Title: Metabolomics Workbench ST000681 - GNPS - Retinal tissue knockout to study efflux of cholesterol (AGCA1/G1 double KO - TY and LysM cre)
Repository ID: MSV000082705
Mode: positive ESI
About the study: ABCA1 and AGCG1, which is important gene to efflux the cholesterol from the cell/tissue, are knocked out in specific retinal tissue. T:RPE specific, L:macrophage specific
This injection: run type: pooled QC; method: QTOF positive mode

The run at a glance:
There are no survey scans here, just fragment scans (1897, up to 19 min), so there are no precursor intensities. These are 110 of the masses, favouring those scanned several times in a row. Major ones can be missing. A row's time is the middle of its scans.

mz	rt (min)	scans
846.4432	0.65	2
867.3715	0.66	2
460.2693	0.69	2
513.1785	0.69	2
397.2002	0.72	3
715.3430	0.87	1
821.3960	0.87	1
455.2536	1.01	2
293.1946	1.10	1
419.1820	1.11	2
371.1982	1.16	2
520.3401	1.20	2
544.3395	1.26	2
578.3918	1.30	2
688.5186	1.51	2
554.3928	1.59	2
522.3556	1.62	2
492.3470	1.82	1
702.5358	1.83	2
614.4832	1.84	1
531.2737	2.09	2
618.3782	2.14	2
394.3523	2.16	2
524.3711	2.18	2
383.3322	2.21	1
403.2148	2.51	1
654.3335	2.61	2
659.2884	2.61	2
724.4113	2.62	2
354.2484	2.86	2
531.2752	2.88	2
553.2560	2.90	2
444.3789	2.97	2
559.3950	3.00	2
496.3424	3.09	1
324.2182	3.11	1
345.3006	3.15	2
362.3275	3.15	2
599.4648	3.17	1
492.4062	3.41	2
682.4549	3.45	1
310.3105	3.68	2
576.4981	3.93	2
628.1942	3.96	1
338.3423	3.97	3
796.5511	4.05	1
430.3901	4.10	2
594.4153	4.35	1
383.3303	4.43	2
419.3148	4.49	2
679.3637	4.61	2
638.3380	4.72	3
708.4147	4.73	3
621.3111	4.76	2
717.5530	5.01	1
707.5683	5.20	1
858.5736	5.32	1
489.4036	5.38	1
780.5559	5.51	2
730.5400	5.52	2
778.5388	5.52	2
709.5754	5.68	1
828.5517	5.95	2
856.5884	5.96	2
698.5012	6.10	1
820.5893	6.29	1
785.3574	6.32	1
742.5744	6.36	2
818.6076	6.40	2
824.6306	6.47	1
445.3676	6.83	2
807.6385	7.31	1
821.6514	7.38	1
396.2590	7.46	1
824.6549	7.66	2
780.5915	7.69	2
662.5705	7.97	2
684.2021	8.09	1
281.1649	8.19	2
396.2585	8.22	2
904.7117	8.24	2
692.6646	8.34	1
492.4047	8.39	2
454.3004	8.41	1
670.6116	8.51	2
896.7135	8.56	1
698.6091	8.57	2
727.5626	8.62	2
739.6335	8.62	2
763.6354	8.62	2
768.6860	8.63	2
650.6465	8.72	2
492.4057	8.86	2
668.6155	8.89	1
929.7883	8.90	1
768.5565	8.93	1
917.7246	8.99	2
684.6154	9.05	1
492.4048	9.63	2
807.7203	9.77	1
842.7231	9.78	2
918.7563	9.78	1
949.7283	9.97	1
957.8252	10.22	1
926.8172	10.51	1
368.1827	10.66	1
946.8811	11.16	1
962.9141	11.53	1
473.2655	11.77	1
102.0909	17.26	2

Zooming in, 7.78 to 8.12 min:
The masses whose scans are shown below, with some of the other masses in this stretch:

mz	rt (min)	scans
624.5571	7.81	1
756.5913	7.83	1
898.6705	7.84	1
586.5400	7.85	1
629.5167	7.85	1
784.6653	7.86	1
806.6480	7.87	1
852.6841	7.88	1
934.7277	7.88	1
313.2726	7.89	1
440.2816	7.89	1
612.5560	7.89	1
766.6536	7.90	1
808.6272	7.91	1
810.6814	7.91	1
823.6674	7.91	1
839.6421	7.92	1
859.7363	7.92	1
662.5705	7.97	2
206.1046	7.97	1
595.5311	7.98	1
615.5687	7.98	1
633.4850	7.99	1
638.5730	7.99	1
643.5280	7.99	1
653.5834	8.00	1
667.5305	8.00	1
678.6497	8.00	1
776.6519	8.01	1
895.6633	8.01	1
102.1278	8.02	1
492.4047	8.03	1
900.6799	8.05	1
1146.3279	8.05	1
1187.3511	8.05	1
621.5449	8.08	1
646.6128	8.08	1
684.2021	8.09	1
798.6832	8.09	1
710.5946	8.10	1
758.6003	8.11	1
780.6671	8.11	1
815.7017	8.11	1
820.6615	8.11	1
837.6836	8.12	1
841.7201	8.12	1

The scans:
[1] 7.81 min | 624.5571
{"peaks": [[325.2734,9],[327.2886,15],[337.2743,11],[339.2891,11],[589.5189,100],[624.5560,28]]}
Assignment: Composition C38H74NO5+; not identified further. Likely class: Glycerolipids.
Peak assignments: 624.5560 precursor; 589.5189 C38H69O4+ (loss of H2O + NH3); 339.2891 C21H39O3+; 337.2743 C21H37O3+; 327.2886 C20H39O3+; 325.2734 C20H37O3+

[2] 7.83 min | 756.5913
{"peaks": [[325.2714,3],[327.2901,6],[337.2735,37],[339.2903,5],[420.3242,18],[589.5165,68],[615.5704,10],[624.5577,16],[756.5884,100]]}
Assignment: Lipid PE O-38:3 (C43H82NO7P, [M+H]+); chains and positions are not fixed.
Peak assignments: 756.5884 precursor; 615.5704 C41H75O3+ (loss of C2H8NO4P); 589.5165 C38H69O4+ (loss of C5H14NO3P); 420.3242 C22H47NO4P+; 339.2903 C21H39O3+; 337.2735 C21H37O3+; 327.2901 C20H39O3+

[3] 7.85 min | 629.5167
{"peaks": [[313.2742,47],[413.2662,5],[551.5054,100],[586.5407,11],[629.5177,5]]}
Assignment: Tentative formulas, best first: C40H69O5+ 0.23. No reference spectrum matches.

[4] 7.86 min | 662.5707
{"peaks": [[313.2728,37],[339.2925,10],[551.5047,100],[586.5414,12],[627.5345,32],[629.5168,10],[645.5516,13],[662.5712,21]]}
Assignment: Ion formula probably C41H76NO5+.
Peak assignments: 662.5712 precursor; 627.5345 C41H71O4+ (loss of H2O + NH3); 586.5414 C35H72NO5+ (loss of C6H4); 551.5047 C35H67O4+ (loss of C6H9NO); 313.2728 C19H37O3+

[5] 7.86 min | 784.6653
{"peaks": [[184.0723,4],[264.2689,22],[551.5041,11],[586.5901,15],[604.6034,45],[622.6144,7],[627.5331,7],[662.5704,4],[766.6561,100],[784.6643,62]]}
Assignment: Composition C46H90NO8+; not identified further.
Peak assignments: 784.6643 precursor; 766.6561 C46H88NO7+ (loss of H2O); 622.6144 C40H80NO3+ (loss of C6H10O5); 604.6034 C40H78NO2+ (loss of C6H12O6); 586.5901 C40H76NO+ (loss of C6H14O7); 551.5041 C35H67O4+; 264.2689 C18H34N+

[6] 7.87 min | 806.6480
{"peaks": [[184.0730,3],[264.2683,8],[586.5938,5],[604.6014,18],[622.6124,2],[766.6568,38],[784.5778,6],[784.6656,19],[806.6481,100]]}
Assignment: Probably HexCer 40:1;O2, C46H89NO8, as [M+Na]+.
Peak assignments: 806.6481 precursor; 766.6568 C46H88NO7+ (loss of HNaO); 622.6124 C40H80NO3+ (loss of C6H9NaO5); 586.5938 C40H76NO+; 264.2683 C18H34N+

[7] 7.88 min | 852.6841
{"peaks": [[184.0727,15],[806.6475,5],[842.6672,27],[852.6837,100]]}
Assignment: Lipid: PC O-42:4 (C50H94NO7P, [M+H]+).
Peak assignments: 852.6837 precursor; 184.0727 C5H15NO4P+

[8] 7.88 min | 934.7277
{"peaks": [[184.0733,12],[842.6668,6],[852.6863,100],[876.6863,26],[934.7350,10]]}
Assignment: Ion formula probably C55H101NO8P+.
Peak assignments: 934.7350 precursor; 876.6863 C52H95NO7P+ (loss of C3H6O); 852.6863 C50H95NO7P+ (loss of C5H6O); 842.6668 C48H93NO8P+ (loss of C7H8); 184.0733 C5H15NO4P+

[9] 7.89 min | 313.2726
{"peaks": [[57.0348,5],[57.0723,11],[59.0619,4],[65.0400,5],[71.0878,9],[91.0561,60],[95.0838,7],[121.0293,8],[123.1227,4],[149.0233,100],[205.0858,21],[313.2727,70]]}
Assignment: Composition C19H37O3+; not identified further. May be an in-source fragment.

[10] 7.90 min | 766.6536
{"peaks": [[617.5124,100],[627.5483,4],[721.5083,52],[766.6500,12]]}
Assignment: Ion formula probably C46H88NO7+. This scan alone may not settle the call. Much of the strong signal is not assigned to this ion.

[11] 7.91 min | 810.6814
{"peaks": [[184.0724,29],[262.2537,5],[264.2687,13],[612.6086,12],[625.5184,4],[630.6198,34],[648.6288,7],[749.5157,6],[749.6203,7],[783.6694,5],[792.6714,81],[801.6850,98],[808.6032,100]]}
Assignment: Composition C48H92NO8+; not identified further. This scan alone may not settle the call.

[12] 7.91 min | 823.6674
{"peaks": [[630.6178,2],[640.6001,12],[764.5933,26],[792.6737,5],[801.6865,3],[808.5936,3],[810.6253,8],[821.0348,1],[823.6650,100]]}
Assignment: Lipid SM 41:1;O2 (C46H93N2O6P, [M+Na]+); chains and positions are not fixed.
Peak assignments: 823.6650 precursor; 764.5933 C43H84NNaO6P+ (loss of C3H9N)

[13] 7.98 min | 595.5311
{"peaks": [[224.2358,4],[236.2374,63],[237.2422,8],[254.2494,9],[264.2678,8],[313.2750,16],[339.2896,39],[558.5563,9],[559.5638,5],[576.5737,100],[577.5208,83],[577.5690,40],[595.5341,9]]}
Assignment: Composition C37H71O5+; not identified further. Much of the strong signal is not assigned to this ion.

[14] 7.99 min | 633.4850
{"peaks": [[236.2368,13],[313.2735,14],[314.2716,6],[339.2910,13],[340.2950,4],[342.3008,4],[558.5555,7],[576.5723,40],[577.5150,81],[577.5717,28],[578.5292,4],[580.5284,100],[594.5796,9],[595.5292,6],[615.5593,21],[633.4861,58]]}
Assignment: Ion formula probably C37H70KO5+. This ion alone may not settle the call. Much of the strong signal is not assigned to this ion.

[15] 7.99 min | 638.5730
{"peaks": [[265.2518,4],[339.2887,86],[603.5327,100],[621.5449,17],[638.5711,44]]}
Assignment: Fragments are those of a diacylglycerol. Mass fits DG 18:1_18:1, C39H72O5, as [M+NH4]+.
Peak assignments: 638.5711 precursor; 621.5449 C39H73O5+ (loss of NH3); 603.5327 C39H71O4+ (loss of H2O + NH3); 339.2887 C21H39O3+; 265.2518 C18H33O+

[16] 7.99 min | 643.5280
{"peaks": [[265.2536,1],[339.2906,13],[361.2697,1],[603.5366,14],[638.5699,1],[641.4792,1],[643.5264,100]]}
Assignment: Comes out with scan 15, and the two masses fit one molecule, C39H72O5, as [M+NH4]+ there and [M+Na]+ here. That would make the ion C39H72NaO5+.
Peak assignments: 643.5264 precursor; 603.5366 C39H71O4+ (loss of HNaO); 361.2697 C21H38NaO3+; 339.2906 C21H39O3+; 265.2536 C18H33O+

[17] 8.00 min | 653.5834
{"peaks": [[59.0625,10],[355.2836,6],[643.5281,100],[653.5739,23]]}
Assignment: Ion formula probably C39H77N2O5+. This scan alone may not settle the call. Much of the strong signal is not assigned to this ion.

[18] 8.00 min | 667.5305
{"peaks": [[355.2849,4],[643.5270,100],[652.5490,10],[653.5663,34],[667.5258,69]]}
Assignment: Ion formula probably C41H72NaO5+. This ion alone may not settle the call.

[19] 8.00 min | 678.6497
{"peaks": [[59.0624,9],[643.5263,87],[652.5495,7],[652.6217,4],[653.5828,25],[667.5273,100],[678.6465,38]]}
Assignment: Reads as inorganic or metal-containing ion.

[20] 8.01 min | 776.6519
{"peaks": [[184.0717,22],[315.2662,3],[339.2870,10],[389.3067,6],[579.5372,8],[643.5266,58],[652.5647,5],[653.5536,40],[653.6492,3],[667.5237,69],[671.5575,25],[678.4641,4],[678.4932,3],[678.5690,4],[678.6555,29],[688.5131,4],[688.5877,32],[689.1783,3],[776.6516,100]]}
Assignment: Ion formula probably C44H91NO7P+.

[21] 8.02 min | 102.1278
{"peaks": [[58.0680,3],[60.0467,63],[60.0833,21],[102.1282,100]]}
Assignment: Ion formula probably C6H16N+.

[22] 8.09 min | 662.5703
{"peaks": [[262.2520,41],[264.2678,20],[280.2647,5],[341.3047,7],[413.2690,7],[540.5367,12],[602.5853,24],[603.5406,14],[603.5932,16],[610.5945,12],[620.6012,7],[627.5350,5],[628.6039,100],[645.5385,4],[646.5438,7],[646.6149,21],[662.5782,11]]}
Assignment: Ion formula probably C41H76NO5+. Much of the strong signal is not assigned to this ion.

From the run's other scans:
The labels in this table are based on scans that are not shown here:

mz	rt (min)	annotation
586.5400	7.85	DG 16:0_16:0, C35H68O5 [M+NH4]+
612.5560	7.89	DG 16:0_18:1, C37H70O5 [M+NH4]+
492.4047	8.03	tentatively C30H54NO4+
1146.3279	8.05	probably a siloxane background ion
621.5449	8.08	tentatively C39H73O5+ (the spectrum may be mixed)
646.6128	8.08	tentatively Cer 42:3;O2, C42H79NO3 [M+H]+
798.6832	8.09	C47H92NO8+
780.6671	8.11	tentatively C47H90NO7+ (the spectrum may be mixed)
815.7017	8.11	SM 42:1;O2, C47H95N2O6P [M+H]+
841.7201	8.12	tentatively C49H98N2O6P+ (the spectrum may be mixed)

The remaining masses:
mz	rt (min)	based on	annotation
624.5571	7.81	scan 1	C38H74NO5+
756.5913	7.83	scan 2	PE O-38:3, C43H82NO7P [M+H]+
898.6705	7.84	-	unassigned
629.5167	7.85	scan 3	unassigned
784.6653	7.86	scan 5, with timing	probably [M+H]+ of the molecule that gives 806.6480 (likely HexCer 40:1;O2)
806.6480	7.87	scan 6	likely HexCer 40:1;O2, C46H89NO8 [M+Na]+
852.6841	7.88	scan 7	PC O-42:4, C50H94NO7P [M+H]+
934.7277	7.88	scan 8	tentatively C55H101NO8P+
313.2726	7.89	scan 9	probably C19H37O3+
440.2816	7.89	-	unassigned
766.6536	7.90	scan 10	tentatively C46H88NO7+ (the spectrum may be mixed)
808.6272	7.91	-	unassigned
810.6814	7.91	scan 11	probably C48H92NO8+
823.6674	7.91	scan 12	SM 41:1;O2, C46H93N2O6P [M+Na]+
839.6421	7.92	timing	probably [M+K]+ of the molecule that gives 823.6674 (SM 41:1;O2)
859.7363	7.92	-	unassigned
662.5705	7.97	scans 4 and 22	tentatively C41H76NO5+
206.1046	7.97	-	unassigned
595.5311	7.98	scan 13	probably C37H71O5+ (the spectrum may be mixed)
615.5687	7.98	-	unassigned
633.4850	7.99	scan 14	tentatively C37H70KO5+ (the spectrum may be mixed)
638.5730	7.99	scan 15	DG 18:1_18:1, C39H72O5 [M+NH4]+
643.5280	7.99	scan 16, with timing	probably [M+Na]+ of the molecule that gives 638.5730 (DG 18:1_18:1)
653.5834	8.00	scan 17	tentatively C39H77N2O5+ (the spectrum may be mixed)
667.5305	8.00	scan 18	tentatively C41H72NaO5+
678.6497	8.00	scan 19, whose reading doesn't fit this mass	unassigned
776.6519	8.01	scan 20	tentatively C44H91NO7P+
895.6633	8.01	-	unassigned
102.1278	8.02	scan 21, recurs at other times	tentatively C6H16N+ (perhaps background, or a peak's tail)
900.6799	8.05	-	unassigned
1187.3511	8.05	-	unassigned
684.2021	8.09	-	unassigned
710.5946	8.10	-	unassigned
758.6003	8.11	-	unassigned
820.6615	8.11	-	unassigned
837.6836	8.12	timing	probably [M+Na]+ of the molecule that gives 815.7017 (SM 42:1;O2)

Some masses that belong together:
- At 7.87 min, 2 masses probably come from one molecule, likely HexCer 40:1;O2 (C46H89NO8): 806.6480 [M+Na]+ and 784.6653 [M+H]+.
- At 7.91 min, 2 masses probably come from one molecule, SM 41:1;O2 (C46H93N2O6P): 823.6674 [M+Na]+ and 839.6421 [M+K]+.
- At 7.99 min, 2 masses probably come from one molecule, DG 18:1_18:1 (C39H72O5): 638.5730 [M+NH4]+ and 643.5280 [M+Na]+.
- At 8.11 min, 2 masses probably come from one molecule, SM 42:1;O2 (C47H95N2O6P): 815.7017 [M+H]+ and 837.6836 [M+Na]+.